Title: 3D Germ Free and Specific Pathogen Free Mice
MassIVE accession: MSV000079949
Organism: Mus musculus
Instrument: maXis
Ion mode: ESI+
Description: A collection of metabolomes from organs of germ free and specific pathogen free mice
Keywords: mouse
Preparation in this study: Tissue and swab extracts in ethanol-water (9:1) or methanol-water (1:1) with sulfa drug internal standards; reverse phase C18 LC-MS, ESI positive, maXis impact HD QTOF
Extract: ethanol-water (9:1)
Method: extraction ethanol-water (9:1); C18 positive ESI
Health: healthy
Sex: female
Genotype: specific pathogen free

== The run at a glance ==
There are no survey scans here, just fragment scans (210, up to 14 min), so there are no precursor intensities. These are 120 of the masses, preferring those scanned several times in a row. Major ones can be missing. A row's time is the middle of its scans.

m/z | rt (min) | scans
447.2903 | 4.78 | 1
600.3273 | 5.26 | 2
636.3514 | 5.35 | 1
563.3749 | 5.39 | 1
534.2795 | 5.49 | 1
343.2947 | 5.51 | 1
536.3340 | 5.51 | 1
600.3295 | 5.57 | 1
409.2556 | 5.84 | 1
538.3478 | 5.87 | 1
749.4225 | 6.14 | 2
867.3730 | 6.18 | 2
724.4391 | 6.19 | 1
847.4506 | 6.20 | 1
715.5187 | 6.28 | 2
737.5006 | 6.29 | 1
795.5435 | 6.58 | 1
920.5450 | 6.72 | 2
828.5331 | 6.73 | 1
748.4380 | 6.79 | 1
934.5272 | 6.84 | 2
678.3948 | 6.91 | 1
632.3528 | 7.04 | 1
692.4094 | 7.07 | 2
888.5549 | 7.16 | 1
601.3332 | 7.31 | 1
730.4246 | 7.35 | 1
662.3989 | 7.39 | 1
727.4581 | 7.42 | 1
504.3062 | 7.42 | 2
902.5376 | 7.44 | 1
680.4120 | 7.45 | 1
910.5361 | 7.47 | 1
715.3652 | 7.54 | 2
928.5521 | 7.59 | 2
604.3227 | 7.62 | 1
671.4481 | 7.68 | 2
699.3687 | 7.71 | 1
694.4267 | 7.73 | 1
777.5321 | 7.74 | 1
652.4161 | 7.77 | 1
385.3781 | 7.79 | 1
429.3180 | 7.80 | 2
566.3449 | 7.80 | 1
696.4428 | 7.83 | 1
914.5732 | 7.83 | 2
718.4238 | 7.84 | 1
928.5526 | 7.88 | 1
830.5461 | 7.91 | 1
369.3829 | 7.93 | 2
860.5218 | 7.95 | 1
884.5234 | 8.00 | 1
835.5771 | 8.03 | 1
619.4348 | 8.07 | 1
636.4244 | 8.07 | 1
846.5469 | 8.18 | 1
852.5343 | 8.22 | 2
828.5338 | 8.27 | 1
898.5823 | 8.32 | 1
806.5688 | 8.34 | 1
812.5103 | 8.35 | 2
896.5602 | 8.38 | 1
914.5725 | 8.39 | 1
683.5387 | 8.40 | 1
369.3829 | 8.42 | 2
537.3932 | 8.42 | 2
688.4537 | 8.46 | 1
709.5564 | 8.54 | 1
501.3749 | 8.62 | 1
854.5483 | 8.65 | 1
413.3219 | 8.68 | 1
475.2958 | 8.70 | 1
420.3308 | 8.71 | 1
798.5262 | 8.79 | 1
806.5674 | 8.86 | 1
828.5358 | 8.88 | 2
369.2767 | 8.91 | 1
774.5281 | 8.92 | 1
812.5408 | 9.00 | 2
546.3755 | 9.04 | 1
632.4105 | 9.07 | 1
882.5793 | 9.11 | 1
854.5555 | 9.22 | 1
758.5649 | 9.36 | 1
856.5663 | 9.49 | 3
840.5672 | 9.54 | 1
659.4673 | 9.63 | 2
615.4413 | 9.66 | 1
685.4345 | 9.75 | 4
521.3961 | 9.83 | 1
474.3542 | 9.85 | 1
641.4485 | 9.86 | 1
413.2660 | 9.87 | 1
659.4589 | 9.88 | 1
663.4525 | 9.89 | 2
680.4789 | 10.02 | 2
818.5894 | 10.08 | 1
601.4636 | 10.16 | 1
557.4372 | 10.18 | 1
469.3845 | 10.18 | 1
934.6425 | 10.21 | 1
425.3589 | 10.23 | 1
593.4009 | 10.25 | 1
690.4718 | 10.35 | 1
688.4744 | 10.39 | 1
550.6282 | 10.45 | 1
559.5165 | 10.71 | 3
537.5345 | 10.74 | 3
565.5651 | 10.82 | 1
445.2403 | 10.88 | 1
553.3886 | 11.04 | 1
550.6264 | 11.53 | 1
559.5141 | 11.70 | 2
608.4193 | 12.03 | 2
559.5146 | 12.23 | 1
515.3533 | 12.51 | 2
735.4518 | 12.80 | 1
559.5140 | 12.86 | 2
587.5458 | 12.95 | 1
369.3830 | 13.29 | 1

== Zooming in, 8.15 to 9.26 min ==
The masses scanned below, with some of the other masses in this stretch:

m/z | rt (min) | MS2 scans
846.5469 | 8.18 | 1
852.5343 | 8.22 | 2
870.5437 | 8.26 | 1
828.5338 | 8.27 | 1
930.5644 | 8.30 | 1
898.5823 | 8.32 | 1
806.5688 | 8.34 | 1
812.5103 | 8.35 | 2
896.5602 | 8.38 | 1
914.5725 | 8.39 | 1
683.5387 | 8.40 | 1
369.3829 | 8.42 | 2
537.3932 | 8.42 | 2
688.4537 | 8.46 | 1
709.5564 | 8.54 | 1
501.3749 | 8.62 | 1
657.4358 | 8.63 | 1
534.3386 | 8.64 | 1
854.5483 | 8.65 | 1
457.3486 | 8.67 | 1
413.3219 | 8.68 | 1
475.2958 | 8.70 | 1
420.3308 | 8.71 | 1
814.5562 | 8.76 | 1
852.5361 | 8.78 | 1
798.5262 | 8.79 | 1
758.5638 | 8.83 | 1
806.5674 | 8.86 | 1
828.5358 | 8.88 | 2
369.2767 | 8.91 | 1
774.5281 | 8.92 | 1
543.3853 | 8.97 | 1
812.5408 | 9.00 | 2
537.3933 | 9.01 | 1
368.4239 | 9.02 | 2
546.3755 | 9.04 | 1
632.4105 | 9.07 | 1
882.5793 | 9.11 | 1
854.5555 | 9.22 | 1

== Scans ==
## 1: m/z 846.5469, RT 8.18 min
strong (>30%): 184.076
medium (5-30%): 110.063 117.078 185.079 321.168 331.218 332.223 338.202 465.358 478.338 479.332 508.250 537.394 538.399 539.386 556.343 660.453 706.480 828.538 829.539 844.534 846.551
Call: Ion formula probably C44H81NO12P+. A better scan would help confirm this.
Annotated peaks:
- 321.168 C18H25O5+
- 332.223 C20H30NO3+
- 465.358 C28H49O5+
- 478.338 C24H48NO8+
- 508.250 C19H43NO12P+
- 539.386 C31H56O5P+
- 556.343 C29H51NO7P+
- 828.538 C44H79NO11P+ loss of H2O
- 846.551 precursor

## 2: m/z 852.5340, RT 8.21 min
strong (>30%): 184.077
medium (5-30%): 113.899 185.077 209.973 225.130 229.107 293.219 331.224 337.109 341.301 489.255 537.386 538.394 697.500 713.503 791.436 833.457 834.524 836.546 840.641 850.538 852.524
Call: Probably PC 38:7;O3, C46H78NO11P, as [M+H]+. A better scan would help confirm this.
Annotated peaks:
- 229.107 C11H17O5+
- 337.109 C20H17O5+
- 713.503 C43H69O8+ loss of C3H10NO3P
- 834.524 C46H77NO10P+ loss of H2O

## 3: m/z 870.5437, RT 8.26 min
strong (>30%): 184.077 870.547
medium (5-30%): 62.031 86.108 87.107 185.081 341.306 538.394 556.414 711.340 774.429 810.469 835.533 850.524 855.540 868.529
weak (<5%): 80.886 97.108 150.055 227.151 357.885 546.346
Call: Ion formula probably C46H81NO12P+. A better scan would help confirm this.

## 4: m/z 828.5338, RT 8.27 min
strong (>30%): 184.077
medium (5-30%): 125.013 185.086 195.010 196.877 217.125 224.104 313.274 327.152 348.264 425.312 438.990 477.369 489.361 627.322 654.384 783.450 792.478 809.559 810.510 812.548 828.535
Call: Ion formula probably C44H79NO11P+. A better scan would help confirm this.

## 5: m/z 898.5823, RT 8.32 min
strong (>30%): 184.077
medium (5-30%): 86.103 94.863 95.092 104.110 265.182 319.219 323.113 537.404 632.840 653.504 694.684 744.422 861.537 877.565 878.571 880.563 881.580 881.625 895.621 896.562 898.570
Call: Ion formula probably C48H85NO12P+.
Annotated peaks:
- 323.113 C16H19O7+
- 537.404 C32H58O4P+
- 653.504 C42H70O3P+

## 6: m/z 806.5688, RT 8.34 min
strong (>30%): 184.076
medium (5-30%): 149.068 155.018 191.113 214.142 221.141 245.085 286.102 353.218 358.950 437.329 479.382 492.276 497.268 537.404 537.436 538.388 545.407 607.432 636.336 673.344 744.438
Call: C46H81NO8P+; most likely C46H80NO8P as [M+H]+. No structure assigned.
Annotated peaks:
- 497.268 C26H42O7P+
- 537.404 C32H58O4P+
- 607.432 C32H64O8P+ loss of C14H17N

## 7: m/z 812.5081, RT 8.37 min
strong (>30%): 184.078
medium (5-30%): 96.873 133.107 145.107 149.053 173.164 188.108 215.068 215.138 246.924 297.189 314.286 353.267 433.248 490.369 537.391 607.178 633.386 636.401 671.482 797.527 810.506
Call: Ion formula probably C41H76NNaO11P+. This ion alone may not settle the call.

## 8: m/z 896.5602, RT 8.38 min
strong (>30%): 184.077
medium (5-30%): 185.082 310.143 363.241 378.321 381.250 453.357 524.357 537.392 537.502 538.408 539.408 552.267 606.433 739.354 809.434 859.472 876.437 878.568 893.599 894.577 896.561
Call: Ion formula probably C48H83NO12P+. This ion alone may not settle the call.
Annotated peaks:
- 378.321 C20H44NO5+
- 381.250 C18H37O8+
- 453.357 C27H49O5+
- 524.357 C29H50NO7+
- 537.502 C38H65O+
- 896.561 precursor

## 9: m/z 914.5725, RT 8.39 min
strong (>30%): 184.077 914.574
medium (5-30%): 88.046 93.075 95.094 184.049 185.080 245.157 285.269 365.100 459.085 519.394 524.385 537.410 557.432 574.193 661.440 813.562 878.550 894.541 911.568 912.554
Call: C48H85NO13P+; most likely C48H84NO13P as [M+H]+. No structure assigned.

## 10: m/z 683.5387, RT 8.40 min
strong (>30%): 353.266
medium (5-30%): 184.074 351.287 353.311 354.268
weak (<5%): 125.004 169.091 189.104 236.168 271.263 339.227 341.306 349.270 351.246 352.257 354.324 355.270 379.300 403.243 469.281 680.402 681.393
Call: Ion formula probably C38H76NaO8+. A better scan would help confirm this.
Annotated peaks:
- 351.287 C20H40NaO3+
- 353.266 C19H38NaO4+

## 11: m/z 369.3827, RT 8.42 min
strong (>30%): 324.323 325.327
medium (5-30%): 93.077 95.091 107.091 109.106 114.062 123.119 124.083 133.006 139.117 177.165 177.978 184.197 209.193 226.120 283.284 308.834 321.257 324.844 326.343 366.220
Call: Ion formula probably C23H49N2O+.

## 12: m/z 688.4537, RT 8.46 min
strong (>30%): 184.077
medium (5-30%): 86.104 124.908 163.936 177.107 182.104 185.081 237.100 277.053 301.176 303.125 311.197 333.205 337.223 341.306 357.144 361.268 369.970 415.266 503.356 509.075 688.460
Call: Probably PS 30:1, C36H68NO10P, as [M+H-H2O]+.
Annotated peaks:
- 301.176 C12H30O6P+
- 311.197 C14H32O5P+
- 333.205 C20H29O4+
- 341.306 C21H41O3+
- 357.144 C17H26O6P+
- 688.460 precursor

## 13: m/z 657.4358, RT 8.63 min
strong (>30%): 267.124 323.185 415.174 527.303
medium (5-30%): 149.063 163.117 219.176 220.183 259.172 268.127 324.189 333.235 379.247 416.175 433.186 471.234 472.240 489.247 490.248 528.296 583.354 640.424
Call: Tentatively CC(C)(C)c1cc(CCC(=O)OCC(CO)(CO)COC(=O)CCc2cc(C(C)(C)C)c(O)c(C(C)(C)C)c2)cc(C(C)(C)C)c1O (C39H60O8, [M+H]+). Class: Benzene and substituted derivatives.
Candidates for C39H60O8 [M+H]+, with the chance of each:
- CC(C)(C)c1cc(CCC(=O)OCC(CO)(CO)COC(=O)CCc2cc(C(C)(C)C)c(O)c(C(C)(C)C)c2)cc(C(C)(C)C)c1O: 0.62
- CC(C)(C)c1cc(CCC(=O)OCC(C)(COC(=O)CCc2cc(C(C)(C)C)c(O)c(C(C)(C)C)c2)C(O)O)cc(C(C)(C)C)c1O: 0.07
- other: 0.31
Annotated peaks:
- 219.176 C15H23O+
- 220.183 C15H24O+•
- 267.124 C14H19O5+
- 323.185 C18H27O5+
- 379.247 C22H35O5+
- 415.174 C23H27O7+
- 433.186 C23H29O8+
- 489.247 C27H37O8+ loss of C12H24
- 527.303 C31H43O7+ loss of C8H18O

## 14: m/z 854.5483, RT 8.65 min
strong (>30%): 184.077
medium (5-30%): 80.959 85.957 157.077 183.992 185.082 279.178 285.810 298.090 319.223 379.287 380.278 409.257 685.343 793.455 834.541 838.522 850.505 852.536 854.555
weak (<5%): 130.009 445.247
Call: Ion formula C46H81NO11P+; adduct and structure open. A better scan would help confirm this.

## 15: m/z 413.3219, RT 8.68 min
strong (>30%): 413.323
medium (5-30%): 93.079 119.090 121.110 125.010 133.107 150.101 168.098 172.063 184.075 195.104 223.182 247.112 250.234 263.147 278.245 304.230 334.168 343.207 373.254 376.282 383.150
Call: Unknown.

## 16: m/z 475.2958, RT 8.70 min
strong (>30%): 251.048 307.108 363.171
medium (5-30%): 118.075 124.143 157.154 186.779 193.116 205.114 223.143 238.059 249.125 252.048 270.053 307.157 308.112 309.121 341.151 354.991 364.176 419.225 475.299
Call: C28H44O4P+; most likely C28H43O4P as [M+H]+. No structure assigned.

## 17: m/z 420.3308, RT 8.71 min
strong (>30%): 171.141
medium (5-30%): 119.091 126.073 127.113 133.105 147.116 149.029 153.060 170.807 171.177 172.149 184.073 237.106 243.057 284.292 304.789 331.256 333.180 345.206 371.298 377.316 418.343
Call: Ion formula C22H46NO6+; adduct and structure open. A better scan would help confirm this. Much of the strong signal is not assigned to this ion.

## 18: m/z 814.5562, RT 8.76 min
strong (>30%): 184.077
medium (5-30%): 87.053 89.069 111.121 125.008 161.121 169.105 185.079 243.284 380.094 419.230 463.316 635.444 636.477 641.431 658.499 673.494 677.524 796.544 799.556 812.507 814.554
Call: Ion formula C44H81NO10P+; adduct and structure open.

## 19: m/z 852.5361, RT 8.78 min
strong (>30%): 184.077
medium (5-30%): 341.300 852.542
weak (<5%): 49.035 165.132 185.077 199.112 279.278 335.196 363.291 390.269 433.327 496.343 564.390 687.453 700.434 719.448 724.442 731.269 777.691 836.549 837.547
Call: Tentatively the lipid PC 38:7;O3 (C46H78NO11P, [M+H]+).
Annotated peaks:
- 564.390 C32H54NO7+
- 852.542 precursor

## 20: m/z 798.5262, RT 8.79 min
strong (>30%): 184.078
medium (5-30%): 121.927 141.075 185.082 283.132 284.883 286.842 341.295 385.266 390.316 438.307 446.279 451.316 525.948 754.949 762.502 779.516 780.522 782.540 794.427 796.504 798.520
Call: Ion formula probably C43H77NO10P+.

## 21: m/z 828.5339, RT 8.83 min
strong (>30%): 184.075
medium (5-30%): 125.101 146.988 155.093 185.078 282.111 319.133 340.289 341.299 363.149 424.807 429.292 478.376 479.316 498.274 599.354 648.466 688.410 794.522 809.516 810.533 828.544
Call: C44H79NO11P+; most likely C44H78NO11P as [M+H]+. No structure assigned. A better scan would help confirm this.
Candidates for C44H78NO11P [M+H]+, with the chance of each:
- CCCCCC=CCC1C(=CC2OC2CCCC(=O)OC(COC(=O)CCCCCCCCCCCCCCC)COP(=O)([O-])OCC[N+](C)(C)C)C(=O)CC1O: 0.28
- other: 0.72
Annotated peaks:
- 319.133 C21H19O3+
- 478.376 C25H52NO7+
- 599.354 C28H56O11P+
- 828.544 precursor

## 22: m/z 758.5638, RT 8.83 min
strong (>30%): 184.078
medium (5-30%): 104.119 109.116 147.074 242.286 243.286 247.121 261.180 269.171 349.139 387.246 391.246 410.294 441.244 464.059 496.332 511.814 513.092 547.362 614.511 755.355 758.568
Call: Ion formula C42H81NO8P+; adduct and structure open. A better scan would help confirm this. Much of the strong signal is not assigned to this ion.

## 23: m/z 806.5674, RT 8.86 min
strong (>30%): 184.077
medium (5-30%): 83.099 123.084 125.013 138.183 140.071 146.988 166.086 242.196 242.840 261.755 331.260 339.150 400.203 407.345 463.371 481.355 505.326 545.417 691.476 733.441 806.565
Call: Probably PC 38:6, C46H80NO8P, as [M+H]+.
Annotated peaks:
- 140.071 C7H10NO2+
- 166.086 C9H12NO2+
- 400.203 C23H31NO3P+
- 545.417 C34H57O5+
- 691.476 C43H66NO4P+•
- 806.565 precursor

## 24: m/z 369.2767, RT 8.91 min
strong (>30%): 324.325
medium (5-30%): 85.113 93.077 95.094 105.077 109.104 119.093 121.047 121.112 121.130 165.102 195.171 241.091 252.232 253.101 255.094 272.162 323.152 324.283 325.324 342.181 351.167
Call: Unknown.

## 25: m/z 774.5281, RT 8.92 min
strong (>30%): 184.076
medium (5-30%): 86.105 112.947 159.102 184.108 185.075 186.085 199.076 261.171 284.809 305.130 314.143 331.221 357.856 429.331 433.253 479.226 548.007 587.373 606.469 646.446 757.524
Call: Probably PS 35:2, C41H76NO10P, as [M+H]+.
Annotated peaks:
- 159.102 C8H15O3+
- 199.076 C13H11O2+
- 261.171 C13H25O5+
- 305.130 C17H22O3P+
- 479.226 C21H38NO9P+•
- 587.373 C31H56O8P+ loss of C10H21NO2
- 646.446 C34H65NO8P+ loss of C7H12O2
- 757.524 C41H76NO9P+•

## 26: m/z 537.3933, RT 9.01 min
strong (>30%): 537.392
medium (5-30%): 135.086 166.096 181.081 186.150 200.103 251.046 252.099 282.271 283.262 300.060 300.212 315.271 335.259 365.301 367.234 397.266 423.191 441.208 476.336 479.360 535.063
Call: Ion formula probably C35H53O4+. A better scan would help confirm this. Much of the strong signal is not assigned to this ion.

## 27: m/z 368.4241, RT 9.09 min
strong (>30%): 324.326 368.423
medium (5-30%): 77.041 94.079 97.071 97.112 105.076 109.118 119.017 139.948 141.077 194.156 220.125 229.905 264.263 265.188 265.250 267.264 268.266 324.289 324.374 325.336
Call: Ion formula probably C25H54N+. Much of the strong signal is not assigned to this ion.

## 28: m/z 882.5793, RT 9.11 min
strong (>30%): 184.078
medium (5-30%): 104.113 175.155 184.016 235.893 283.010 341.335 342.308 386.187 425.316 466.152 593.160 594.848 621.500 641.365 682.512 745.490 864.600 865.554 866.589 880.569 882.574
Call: Ion formula probably C48H85NO11P+. A better scan would help confirm this.

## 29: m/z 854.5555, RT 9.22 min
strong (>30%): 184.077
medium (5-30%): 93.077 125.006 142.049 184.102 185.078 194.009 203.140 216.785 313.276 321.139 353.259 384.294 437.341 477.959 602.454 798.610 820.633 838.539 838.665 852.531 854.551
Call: Ion formula probably C46H81NO11P+.
Annotated peaks:
- 142.049 C6H8NO3+
- 313.276 C22H35N+•
- 602.454 C33H65NO6P+
- 838.539 C46H79O11P+•
- 854.551 precursor

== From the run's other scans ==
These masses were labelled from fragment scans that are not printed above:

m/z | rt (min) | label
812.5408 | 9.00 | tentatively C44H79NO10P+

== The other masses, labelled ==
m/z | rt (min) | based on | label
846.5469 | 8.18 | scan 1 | tentatively C44H81NO12P+
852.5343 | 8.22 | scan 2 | likely PC 38:7;O3, C46H78NO11P [M+H]+
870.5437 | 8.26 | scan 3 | tentatively C46H81NO12P+
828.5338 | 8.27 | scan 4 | tentatively C44H79NO11P+
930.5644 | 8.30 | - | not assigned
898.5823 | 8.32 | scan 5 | tentatively C48H85NO12P+
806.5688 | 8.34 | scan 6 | probably C46H80NO8P [M+H]+
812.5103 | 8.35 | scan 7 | tentatively C41H76NNaO11P+
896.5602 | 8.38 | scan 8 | tentatively C48H83NO12P+
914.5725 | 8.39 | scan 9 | probably C48H84NO13P [M+H]+
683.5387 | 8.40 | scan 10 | tentatively C38H76NaO8+
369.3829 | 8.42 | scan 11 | tentatively C23H49N2O+
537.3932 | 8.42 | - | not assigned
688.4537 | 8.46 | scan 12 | likely PS 30:1, C36H68NO10P [M+H-H2O]+
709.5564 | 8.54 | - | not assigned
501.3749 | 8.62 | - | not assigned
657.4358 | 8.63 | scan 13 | tentatively CC(C)(C)c1cc(CCC(=O)OCC(CO)(CO)COC(=O)CCc2cc(C(C)(C)C)c(O)c(C(C)(C)C)c2)cc(C(C)(C)C)c1O, C39H60O8 [M+H]+, usually a lab contaminant
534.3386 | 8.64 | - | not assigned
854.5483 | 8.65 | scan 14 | probably C46H81NO11P+
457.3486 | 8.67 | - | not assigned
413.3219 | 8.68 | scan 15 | not assigned
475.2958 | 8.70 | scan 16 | probably C28H43O4P [M+H]+
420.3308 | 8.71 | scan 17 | probably C22H46NO6+ (the spectrum may be mixed)
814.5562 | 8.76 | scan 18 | probably C44H81NO10P+
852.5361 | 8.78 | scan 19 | tentatively PC 38:7;O3, C46H78NO11P [M+H]+
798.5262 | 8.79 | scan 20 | tentatively C43H77NO10P+
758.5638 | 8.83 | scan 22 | probably C42H81NO8P+ (the spectrum may be mixed)
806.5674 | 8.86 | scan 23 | likely PC 38:6, C46H80NO8P [M+H]+
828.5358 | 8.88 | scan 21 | probably C44H78NO11P [M+H]+
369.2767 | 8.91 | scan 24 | not assigned
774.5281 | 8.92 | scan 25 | likely PS 35:2, C41H76NO10P [M+H]+
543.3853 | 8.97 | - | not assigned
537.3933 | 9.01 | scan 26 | tentatively C35H53O4+ (the spectrum may be mixed)
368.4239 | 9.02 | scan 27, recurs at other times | tentatively C25H54N+ (the spectrum may be mixed) (perhaps background, or a peak's tail)
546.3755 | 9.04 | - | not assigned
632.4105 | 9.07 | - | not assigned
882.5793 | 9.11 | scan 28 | tentatively C48H85NO11P+
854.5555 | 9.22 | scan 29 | tentatively C46H81NO11P+